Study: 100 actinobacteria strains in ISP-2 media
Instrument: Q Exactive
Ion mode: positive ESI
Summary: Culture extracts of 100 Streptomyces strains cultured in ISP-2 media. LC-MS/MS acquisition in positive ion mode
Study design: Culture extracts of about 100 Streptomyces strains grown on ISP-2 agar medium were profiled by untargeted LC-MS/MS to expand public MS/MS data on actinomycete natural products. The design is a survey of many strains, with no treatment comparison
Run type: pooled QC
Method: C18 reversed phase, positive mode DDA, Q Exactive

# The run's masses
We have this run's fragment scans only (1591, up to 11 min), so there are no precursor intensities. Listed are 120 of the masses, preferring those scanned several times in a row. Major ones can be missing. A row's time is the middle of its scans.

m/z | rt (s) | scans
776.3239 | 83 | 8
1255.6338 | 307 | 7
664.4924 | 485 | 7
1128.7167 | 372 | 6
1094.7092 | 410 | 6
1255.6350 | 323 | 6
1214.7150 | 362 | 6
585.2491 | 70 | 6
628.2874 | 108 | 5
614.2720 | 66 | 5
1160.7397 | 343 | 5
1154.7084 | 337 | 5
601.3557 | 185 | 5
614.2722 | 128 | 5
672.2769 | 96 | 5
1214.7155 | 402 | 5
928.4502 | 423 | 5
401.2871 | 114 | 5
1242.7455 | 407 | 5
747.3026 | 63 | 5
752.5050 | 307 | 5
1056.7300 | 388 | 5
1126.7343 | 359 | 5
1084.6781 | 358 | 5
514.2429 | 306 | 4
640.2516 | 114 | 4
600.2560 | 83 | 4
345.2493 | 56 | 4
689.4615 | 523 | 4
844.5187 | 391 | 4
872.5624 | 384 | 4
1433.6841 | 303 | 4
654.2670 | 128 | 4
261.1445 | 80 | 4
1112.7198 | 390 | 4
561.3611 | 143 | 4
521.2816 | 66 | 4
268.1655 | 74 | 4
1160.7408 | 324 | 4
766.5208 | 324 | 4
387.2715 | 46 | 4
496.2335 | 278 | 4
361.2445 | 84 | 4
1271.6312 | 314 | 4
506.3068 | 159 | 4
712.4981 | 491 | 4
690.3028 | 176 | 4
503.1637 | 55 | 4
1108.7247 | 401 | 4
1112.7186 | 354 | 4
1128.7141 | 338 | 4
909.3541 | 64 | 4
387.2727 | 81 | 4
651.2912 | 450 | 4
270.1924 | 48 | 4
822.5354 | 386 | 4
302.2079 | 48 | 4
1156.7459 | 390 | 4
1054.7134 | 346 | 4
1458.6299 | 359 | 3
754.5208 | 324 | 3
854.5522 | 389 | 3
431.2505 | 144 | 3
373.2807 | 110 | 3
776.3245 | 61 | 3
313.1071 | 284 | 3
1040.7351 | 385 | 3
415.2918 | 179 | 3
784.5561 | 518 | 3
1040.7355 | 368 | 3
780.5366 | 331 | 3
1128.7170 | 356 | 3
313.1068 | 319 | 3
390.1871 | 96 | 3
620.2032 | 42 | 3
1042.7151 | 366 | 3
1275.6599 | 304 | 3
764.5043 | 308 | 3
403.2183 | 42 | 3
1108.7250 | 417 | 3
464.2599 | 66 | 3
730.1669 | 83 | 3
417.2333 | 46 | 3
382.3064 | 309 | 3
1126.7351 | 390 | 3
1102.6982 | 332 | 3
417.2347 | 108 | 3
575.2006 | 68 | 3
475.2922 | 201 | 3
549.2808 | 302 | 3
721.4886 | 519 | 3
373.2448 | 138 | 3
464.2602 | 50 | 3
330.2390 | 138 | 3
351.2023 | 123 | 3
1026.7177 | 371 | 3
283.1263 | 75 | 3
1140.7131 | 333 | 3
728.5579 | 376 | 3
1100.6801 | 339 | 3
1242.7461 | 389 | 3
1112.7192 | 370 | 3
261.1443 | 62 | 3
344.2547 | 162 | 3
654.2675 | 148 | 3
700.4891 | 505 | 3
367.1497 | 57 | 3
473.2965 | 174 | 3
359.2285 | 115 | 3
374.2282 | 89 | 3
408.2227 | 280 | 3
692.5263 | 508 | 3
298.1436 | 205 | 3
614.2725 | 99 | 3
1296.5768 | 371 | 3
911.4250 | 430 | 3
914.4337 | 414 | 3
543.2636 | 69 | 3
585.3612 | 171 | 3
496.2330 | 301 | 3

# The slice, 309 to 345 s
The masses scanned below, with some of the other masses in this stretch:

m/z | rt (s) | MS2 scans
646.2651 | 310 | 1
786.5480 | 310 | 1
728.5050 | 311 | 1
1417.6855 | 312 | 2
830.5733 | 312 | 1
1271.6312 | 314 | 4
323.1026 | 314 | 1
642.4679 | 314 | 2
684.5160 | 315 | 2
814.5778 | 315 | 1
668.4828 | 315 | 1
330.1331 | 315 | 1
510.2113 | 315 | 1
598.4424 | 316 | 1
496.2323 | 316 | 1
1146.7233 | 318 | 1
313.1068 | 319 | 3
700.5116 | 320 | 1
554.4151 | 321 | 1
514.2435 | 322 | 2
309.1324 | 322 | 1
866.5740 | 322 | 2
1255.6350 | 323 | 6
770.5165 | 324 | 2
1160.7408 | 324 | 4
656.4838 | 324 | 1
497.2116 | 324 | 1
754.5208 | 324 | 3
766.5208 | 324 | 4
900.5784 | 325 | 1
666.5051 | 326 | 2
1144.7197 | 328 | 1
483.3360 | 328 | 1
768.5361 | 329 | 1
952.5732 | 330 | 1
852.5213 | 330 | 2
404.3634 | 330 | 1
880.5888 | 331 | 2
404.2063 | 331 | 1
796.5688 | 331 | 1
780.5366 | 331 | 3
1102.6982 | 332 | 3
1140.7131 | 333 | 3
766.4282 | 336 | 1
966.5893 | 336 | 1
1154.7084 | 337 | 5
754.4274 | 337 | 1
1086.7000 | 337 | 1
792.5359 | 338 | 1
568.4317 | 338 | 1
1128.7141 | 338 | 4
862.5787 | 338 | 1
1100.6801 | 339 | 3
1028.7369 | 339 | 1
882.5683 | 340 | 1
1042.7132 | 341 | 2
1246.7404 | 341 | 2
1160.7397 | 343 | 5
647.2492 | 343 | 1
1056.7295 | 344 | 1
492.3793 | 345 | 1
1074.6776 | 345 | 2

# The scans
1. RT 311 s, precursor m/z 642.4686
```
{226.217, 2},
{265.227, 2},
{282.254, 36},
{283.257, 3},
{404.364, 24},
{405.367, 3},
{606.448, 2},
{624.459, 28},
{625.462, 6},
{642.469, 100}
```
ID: Ion formula probably C34H64N3O8+. Estimated probability 0.53.
Assigned peaks:
226.217 C14H28NO+
265.227 C16H29N2O+
282.254 C16H32N3O+
404.364 C25H46N3O+
606.448 C34H60N3O6+
624.459 C34H62N3O7+
642.469 C34H64N3O8+ precursor

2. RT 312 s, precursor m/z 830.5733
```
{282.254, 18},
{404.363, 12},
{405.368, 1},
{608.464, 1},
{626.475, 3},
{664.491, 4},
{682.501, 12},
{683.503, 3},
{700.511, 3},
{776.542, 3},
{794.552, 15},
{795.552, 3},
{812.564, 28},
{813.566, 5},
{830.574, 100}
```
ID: Neutral losses: H2O to 812.564, 2 H2O to 794.552.

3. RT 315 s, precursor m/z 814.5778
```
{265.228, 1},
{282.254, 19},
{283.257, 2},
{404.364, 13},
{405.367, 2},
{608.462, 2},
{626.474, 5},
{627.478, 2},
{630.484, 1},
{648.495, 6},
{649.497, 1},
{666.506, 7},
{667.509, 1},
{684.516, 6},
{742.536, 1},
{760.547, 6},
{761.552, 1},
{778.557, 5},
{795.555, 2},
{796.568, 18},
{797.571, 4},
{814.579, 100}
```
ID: Neutral losses: H2O to 796.568, 2 H2O to 778.557, 3 H2O to 760.547.

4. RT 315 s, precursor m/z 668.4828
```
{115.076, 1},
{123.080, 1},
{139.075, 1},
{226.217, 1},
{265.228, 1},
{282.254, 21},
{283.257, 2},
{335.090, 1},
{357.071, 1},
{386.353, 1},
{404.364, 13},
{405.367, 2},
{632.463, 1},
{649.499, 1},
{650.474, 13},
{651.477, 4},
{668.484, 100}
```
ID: Neutral losses: H2O to 650.474. Fragments with one fitting formula: 123.080 C8H11O+. Candidate ion formulas, none certain: C36H66N3O8+, score 0.40.

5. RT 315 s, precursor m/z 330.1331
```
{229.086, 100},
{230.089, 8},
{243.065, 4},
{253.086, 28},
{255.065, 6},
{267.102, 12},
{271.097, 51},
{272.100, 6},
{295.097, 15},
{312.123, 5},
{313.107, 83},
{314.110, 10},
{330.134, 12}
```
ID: Composition C18H20NO5+; not identified further. Estimated probability 1.00.
Assigned peaks:
229.086 C14H13O3+
243.065 C14H11O4+
253.086 C16H13O3+
255.065 C15H11O4+
267.102 C17H15O3+
271.097 C16H15O4+
295.097 C18H15O4+
312.123 C18H18NO4+
313.107 C18H17O5+
330.134 C18H20NO5+ precursor

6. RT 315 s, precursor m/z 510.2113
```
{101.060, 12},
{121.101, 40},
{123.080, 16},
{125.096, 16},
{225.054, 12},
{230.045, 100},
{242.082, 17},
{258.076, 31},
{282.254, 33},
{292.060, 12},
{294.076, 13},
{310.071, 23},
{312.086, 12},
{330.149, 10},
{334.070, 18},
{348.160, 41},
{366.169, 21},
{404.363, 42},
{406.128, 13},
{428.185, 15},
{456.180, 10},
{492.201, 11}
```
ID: Likely Hygrocin D, CCC1C=CC(O)C(C)OC(=O)C(C)=CC2C(=O)NC3=CC(=O)c4c(cc(C)c(O)c4C(=O)CC1)C32O or a close isomer (C28H31NO8, [M+H]+). Estimated probability 0.84.
Assigned peaks:
101.060 C5H9O2+
121.101 C9H13+
123.080 C8H11O+
125.096 C8H13O+
225.054 C14H9O3+
230.045 C12H8NO4+
242.082 C14H12NO3+
258.076 C14H12NO4+
292.060 C17H10NO4+
294.076 C17H12NO4+
310.071 C17H12NO5+
312.086 C17H14NO5+
330.149 C22H20NO2+
348.160 C22H22NO3+
366.169 C22H24NO4+
406.128 C23H20NO6+
428.185 C27H26NO4+
456.180 C28H26NO5+
492.201 C28H30NO7+
Possible structures for C28H31NO8 [M+H]+ (probability):
Hygrocin D, CCC1C=CC(O)C(C)OC(=O)C(C)=CC2C(=O)NC3=CC(=O)c4c(cc(C)c(O)c4C(=O)CC1)C32O, p=27%
Hygrocin A, CCC1C=CC(O)C(C)OC(=O)C(C)=CCC(=O)NC2=CC(=O)c3c(cc(C)c(O)c3C(=O)CC1)C2=O, p=7%
none of these, p=66%

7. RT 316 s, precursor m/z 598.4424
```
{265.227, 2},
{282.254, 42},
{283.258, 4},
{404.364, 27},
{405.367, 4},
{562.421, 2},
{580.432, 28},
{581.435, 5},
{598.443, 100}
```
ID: Ion C32H60N3O7+, likely [M+H]+ of C32H59N3O7; structure open. Estimated probability 0.74.
Assigned peaks:
265.227 C16H29N2O+
282.254 C16H32N3O+
404.364 C25H46N3O+
562.421 C32H56N3O5+
580.432 C32H58N3O6+
598.443 C32H60N3O7+ precursor

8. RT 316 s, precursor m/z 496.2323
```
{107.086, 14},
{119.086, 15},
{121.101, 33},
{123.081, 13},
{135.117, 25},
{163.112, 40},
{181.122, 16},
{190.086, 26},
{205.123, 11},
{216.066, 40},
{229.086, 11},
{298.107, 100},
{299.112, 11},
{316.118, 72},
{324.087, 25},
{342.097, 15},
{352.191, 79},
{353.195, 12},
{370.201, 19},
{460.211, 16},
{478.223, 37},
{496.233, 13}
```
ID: Ion C28H34NO7+, likely [M+H]+ of C28H33NO7; structure open. Estimated probability 0.87.
Assigned peaks:
107.086 C8H11+
119.086 C9H11+
121.101 C9H13+
123.081 C8H11O+
135.117 C10H15+
163.112 C11H15O+
181.122 C11H17O2+
190.086 C11H12NO2+
205.123 C13H17O2+
216.066 C12H10NO3+
229.086 C14H13O3+
298.107 C17H16NO4+
316.118 C17H18NO5+
324.087 C18H14NO5+
342.097 C18H16NO6+
352.191 C22H26NO3+
370.201 C22H28NO4+
460.211 C28H30NO5+
478.223 C28H32NO6+
496.233 C28H34NO7+ precursor
Possible structures (probability):
CCC1C=CC(O)C(C)OC(=O)C(C)=CCC(=O)Nc2cc(O)cc3c2OC(=CC(=O)CC1)C(C)=C3 as [M+H]+ (in silico), p=7%
CCC1C=CC(O)C(C)OC(=O)C(C)=CCC(=O)Nc2cc(O)cc3c2OC2(CC1)CC(=O)C(C)C3O2 as [M+H-H2O]+, p=6%
CCC1C=CC(C(C)O)OC(=O)C(C)=CCC(=O)Nc2cc(O)cc3c2OC2(CC1)CC(=O)C(C)C3O2 as [M+H-H2O]+, p=4%
none of these, p=83%

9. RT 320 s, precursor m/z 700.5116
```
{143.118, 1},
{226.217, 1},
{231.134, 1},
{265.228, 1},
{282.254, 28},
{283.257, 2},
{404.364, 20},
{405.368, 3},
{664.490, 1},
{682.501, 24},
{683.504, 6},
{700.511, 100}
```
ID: Neutral losses: H2O to 682.501. Candidate ion formulas, none certain: C37H70N3O9+, score 0.22.

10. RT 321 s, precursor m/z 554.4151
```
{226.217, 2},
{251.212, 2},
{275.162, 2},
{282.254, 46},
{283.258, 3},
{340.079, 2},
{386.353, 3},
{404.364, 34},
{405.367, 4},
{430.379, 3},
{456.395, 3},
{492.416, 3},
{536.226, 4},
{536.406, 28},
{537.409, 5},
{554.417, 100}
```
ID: Candidate ion formulas, none certain: C30H56N3O6+, score 0.38.

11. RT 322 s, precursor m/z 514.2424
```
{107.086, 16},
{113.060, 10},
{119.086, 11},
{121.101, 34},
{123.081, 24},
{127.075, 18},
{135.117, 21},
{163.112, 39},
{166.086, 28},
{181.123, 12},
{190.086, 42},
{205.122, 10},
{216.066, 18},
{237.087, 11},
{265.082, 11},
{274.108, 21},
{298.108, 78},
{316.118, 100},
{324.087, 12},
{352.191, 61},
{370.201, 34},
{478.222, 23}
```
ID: Ion C28H36NO8+, likely [M+H]+ of C28H35NO8; structure open. Estimated probability 0.96.
Assigned peaks:
107.086 C8H11+
113.060 C6H9O2+
119.086 C9H11+
121.101 C9H13+
123.081 C8H11O+
127.075 C7H11O2+
135.117 C10H15+
163.112 C11H15O+
166.086 C9H12NO2+
181.123 C11H17O2+
190.086 C11H12NO2+
205.122 C13H17O2+
216.066 C12H10NO3+
274.108 C15H16NO4+
298.108 C17H16NO4+
316.118 C17H18NO5+
324.087 C18H14NO5+
352.191 C22H26NO3+
370.201 C22H28NO4+
478.222 C28H32NO6+
Possible structures for C28H35NO8 [M+H]+ (probability):
CCC1C=CC(O)C(C)OC(=O)C(C)=CCC(=O)Nc2cc(O)cc3c2OC2(CC1)CC(=O)C(C)C3O2, p=10%
CCC1C=CC(C(C)O)OC(=O)C(C)=CCC(=O)Nc2cc(O)cc3c2OC2(CC1)CC(=O)C(C)C3O2, p=4%
none of these, p=86%

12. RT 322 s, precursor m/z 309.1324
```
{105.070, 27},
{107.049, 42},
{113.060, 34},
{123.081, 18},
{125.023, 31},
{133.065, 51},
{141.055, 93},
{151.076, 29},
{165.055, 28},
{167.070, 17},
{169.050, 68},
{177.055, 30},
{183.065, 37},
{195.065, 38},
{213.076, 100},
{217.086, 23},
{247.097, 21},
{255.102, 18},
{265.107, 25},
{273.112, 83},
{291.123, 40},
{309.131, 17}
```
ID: Ion formula probably C16H21O6+. Estimated probability 0.64.
Assigned peaks:
105.070 C8H9+
107.049 C7H7O+
113.060 C6H9O2+
123.081 C8H11O+
125.023 C6H5O3+
133.065 C9H9O+
141.055 C7H9O3+
151.076 C9H11O2+
165.055 C9H9O3+
167.070 C9H11O3+
169.050 C8H9O4+
177.055 C10H9O3+
183.065 C9H11O4+
195.065 C10H11O4+
213.076 C10H13O5+
217.086 C13H13O3+
247.097 C14H15O4+
255.102 C16H15O3+
265.107 C14H17O5+
273.112 C16H17O4+
291.123 C16H19O5+
309.131 C16H21O6+ precursor

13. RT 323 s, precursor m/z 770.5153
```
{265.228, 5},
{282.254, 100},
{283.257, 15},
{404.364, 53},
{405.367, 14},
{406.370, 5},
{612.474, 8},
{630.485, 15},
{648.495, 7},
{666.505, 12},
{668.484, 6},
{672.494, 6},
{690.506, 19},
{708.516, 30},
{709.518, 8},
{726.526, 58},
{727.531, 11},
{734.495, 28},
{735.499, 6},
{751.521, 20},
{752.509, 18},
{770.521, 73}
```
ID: Neutral losses: 2 H2O to 734.495, CO2 to 726.526.

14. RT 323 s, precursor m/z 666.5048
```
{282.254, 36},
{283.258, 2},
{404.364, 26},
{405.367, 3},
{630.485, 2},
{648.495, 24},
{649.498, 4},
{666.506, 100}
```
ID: Level 4: C37H68N3O7+.
Assigned peaks:
282.254 C16H32N3O+
404.364 C25H46N3O+
630.485 C37H64N3O5+
648.495 C37H66N3O6+
666.506 C37H68N3O7+ precursor

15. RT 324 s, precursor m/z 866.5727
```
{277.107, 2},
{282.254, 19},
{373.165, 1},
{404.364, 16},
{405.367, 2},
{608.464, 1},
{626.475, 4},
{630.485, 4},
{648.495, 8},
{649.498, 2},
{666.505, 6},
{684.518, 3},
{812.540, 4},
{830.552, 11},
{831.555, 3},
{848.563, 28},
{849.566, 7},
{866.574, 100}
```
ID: Neutral losses: H2O to 848.563, 2 H2O to 830.552, 3 H2O to 812.540.

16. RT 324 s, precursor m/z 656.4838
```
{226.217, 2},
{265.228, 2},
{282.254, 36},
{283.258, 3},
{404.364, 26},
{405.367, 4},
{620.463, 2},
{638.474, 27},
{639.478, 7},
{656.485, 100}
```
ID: Ion formula probably C35H66N3O8+. Estimated probability 0.53.
Assigned peaks:
226.217 C14H28NO+
265.228 C16H29N2O+
282.254 C16H32N3O+
404.364 C25H46N3O+
620.463 C35H62N3O6+
638.474 C35H64N3O7+
656.485 C35H66N3O8+ precursor

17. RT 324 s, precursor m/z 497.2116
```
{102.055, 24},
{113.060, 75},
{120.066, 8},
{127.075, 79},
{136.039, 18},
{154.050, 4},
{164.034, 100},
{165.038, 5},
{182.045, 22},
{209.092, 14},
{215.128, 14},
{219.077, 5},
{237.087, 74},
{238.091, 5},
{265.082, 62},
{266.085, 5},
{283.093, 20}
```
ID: Ion C23H33N2O10+, likely [M+H]+ of C23H32N2O10; structure open. Estimated probability 0.96.
Assigned peaks:
102.055 C4H8NO2+
113.060 C6H9O2+
120.066 C4H10NO3+
127.075 C7H11O2+
136.039 C7H6NO2+
154.050 C7H8NO3+
164.034 C8H6NO3+
182.045 C8H8NO4+
209.092 C10H13N2O3+
215.128 C11H19O4+
219.077 C11H11N2O3+
237.087 C11H13N2O4+
265.082 C12H13N2O5+
283.093 C12H15N2O6+

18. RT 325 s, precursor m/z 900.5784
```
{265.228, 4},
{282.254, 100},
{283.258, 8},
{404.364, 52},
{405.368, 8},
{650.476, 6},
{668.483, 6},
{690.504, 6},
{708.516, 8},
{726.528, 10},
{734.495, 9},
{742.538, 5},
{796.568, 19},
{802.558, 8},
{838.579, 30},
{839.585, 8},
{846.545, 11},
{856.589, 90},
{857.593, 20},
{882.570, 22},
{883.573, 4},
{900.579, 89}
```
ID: Neutral losses: H2O to 882.570, CO2 to 856.589, 3 H2O to 846.545.

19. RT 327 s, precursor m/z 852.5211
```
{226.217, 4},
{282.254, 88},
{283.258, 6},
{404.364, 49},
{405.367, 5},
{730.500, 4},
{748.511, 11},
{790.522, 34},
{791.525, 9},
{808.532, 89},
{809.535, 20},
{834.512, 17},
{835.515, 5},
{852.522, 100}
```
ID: Neutral losses: H2O to 834.512, CO2 to 808.532.

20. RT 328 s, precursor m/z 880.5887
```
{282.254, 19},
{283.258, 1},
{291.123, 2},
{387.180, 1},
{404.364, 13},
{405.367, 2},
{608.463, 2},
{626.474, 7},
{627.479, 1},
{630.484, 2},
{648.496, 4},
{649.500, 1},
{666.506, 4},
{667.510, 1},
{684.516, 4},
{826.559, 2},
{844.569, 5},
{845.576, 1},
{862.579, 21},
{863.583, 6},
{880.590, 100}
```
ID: Neutral losses: H2O to 862.579, 2 H2O to 844.569.

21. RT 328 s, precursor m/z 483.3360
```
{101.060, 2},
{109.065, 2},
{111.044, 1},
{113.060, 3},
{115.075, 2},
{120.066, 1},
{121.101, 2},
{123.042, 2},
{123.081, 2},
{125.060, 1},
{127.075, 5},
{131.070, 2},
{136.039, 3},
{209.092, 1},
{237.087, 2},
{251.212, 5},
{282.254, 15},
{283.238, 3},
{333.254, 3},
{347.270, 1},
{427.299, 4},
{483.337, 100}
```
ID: Candidate ion formulas, none certain: C25H47N4O3S+, score 0.65. The first would be C25H46N4O3S as [M+H]+. If C25H47N4O3S+: assigned product ions: 427.299 C23H43N2O3S+, 347.270 C21H35N2O2+, 333.254 C20H33N2O2+, 283.238 C16H31N2O2+, 282.254 C16H32N3O+, 251.212 C15H27N2O+, 209.092 C10H13N2O3+, 136.039 C7H6NO2+, 131.070 C6H11O3+, 127.075 C7H11O2+, 125.060 C7H9O2+, 123.081 C8H11O+, 121.101 C9H13+, 120.066 C4H10NO3+, 115.075 C6H11O2+, 113.060 C6H9O2+, 111.044 C6H7O2+, 109.065 C7H9O+, 101.060 C5H9O2+.

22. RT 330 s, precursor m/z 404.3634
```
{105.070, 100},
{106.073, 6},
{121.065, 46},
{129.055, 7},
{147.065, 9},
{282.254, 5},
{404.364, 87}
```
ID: Ion formula probably C25H46N3O+. Estimated probability 0.77.
Assigned peaks:
105.070 C8H9+
121.065 C8H9O+
282.254 C16H32N3O+
404.364 C25H46N3O+ precursor

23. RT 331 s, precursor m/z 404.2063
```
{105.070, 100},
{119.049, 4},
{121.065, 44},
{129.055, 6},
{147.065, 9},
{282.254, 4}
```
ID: Ion C22H30NO6+, likely [M+NH4]+ of C22H26O6; structure open. Estimated probability 0.95.
Assigned peaks:
105.070 C8H9+
119.049 C8H7O+
121.065 C8H9O+
129.055 C6H9O3+
147.065 C6H11O4+
Possible structures for C22H26O6 [M+NH4]+ (probability):
Cc1ccc(C2OC3COC(c4ccc(C)cc4)OC3C(C(O)CO)O2)cc1, p=47%
Cc1ccc(C2OCC(C(O)C(O)C3COC(c4ccc(C)cc4)O3)O2)cc1, p=9%
Cc1ccccc1C1OC2COC(c3ccccc3C)OC2C(C(O)CO)O1, p=4%
Cc1ccc(C2OCC(C3OC(c4ccc(C)cc4)OC3C(O)CO)O2)cc1, p=3%
none of these, p=37%

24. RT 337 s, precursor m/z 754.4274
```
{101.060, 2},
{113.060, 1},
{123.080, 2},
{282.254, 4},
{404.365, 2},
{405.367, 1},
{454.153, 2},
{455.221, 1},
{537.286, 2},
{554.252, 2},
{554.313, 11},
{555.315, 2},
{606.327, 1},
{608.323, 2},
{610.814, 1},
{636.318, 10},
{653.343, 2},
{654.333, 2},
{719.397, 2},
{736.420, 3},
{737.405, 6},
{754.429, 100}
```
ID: Best formula C40H57F2N7O3S as [M+H]+; not identified further.
Assigned peaks:
101.060 C5H9O2+
113.060 C6H9O2+
123.080 C8H11O+
282.254 C16H32N3O+
404.365 C22H47FN3O2+
405.367 C23H50FN2S+
454.153 C25H24F2N2O2S+•
537.286 C31H39F2N4S+
636.318 C35H44F2N5O2S+
653.343 C35H47F2N6O2S+
654.333 C38H44F2N6S+•
736.420 C40H56F2N7O2S+
737.405 C40H55F2N6O3S+
754.429 C40H58F2N7O3S+ precursor

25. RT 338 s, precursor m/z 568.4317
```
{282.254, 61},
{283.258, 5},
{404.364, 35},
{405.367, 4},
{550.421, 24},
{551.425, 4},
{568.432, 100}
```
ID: Ion formula probably C31H58N3O6+. Estimated probability 0.51.
Assigned peaks:
282.254 C16H32N3O+
404.364 C25H46N3O+
550.421 C31H56N3O5+
568.432 C31H58N3O6+ precursor

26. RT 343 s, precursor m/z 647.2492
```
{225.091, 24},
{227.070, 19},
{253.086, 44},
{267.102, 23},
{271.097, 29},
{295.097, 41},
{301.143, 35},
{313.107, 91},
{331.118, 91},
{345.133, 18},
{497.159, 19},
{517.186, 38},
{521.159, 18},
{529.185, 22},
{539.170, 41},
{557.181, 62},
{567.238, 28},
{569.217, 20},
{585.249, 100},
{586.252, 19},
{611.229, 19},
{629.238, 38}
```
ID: Ion C36H39O11+, likely [M+H]+ of C36H38O11; structure open. Estimated probability 0.92.
Assigned peaks:
225.091 C15H13O2+
227.070 C14H11O3+
253.086 C16H13O3+
267.102 C17H15O3+
271.097 C16H15O4+
295.097 C18H15O4+
301.143 C18H21O4+
313.107 C18H17O5+
331.118 C18H19O6+
345.133 C19H21O6+
497.159 C30H25O7+
517.186 C30H29O8+
529.185 C31H29O8+
557.181 C32H29O9+
567.238 C35H35O7+
569.217 C34H33O8+
585.249 C35H37O8+
611.229 C36H35O9+
629.238 C36H37O10+

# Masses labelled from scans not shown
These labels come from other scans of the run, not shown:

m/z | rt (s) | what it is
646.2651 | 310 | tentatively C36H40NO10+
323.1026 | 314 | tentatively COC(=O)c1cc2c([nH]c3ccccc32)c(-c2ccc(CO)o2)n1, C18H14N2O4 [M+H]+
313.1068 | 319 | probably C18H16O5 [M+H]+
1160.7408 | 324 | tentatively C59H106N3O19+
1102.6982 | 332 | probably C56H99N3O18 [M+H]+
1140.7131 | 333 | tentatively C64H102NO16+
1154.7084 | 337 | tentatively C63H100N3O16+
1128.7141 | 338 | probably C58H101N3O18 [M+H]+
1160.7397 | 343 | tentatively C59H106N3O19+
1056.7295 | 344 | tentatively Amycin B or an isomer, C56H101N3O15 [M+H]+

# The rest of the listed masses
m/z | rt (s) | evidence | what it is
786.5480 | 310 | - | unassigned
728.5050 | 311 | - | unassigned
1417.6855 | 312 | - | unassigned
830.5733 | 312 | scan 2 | unassigned
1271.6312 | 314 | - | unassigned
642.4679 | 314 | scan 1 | tentatively C34H64N3O8+
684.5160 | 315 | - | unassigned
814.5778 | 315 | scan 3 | unassigned
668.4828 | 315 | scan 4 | unassigned
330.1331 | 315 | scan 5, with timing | probably [M+NH4]+ of the molecule that gives 313.1068 (C18H16O5)
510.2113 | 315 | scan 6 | likely Hygrocin D or an isomer, C28H31NO8 [M+H]+
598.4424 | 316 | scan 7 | probably C32H59N3O7 [M+H]+
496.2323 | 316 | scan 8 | probably C28H33NO7 [M+H]+
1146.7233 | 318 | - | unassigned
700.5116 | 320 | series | probably an ethoxylated polymer, in a series 44.026 Da apart in neutral mass
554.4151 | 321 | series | probably an ethoxylated polymer, in a series 44.026 Da apart in neutral mass
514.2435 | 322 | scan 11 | probably C28H35NO8 [M+H]+
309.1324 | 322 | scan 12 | tentatively C16H21O6+
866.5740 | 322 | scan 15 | unassigned
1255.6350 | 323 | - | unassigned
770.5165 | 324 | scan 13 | unassigned
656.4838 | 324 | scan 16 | tentatively C35H66N3O8+
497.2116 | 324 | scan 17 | probably C23H32N2O10 [M+H]+
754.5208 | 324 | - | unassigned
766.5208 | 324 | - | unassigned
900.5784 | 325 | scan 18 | unassigned
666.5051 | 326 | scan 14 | C37H68N3O7+
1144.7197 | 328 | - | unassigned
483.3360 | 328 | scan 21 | unassigned
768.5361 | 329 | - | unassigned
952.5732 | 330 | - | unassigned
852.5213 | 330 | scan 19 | unassigned
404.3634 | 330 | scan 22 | tentatively C25H46N3O+
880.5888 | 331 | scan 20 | unassigned
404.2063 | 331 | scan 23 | probably C22H26O6 [M+NH4]+
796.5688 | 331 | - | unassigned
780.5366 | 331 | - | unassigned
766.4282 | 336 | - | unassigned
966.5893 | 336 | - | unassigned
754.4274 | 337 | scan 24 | probably C40H57F2N7O3S [M+H]+
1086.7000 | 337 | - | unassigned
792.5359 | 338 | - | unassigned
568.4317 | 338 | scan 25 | tentatively C31H58N3O6+
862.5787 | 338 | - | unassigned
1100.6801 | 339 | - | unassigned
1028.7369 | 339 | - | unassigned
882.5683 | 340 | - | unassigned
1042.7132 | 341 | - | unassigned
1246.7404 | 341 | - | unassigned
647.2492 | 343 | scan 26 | probably C36H38O11 [M+H]+
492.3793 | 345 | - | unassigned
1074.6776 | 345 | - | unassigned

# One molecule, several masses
- At 319 s, 2 masses probably come from one molecule, C18H16O5: 313.1068 [M+H]+ and 330.1331 [M+NH4]+.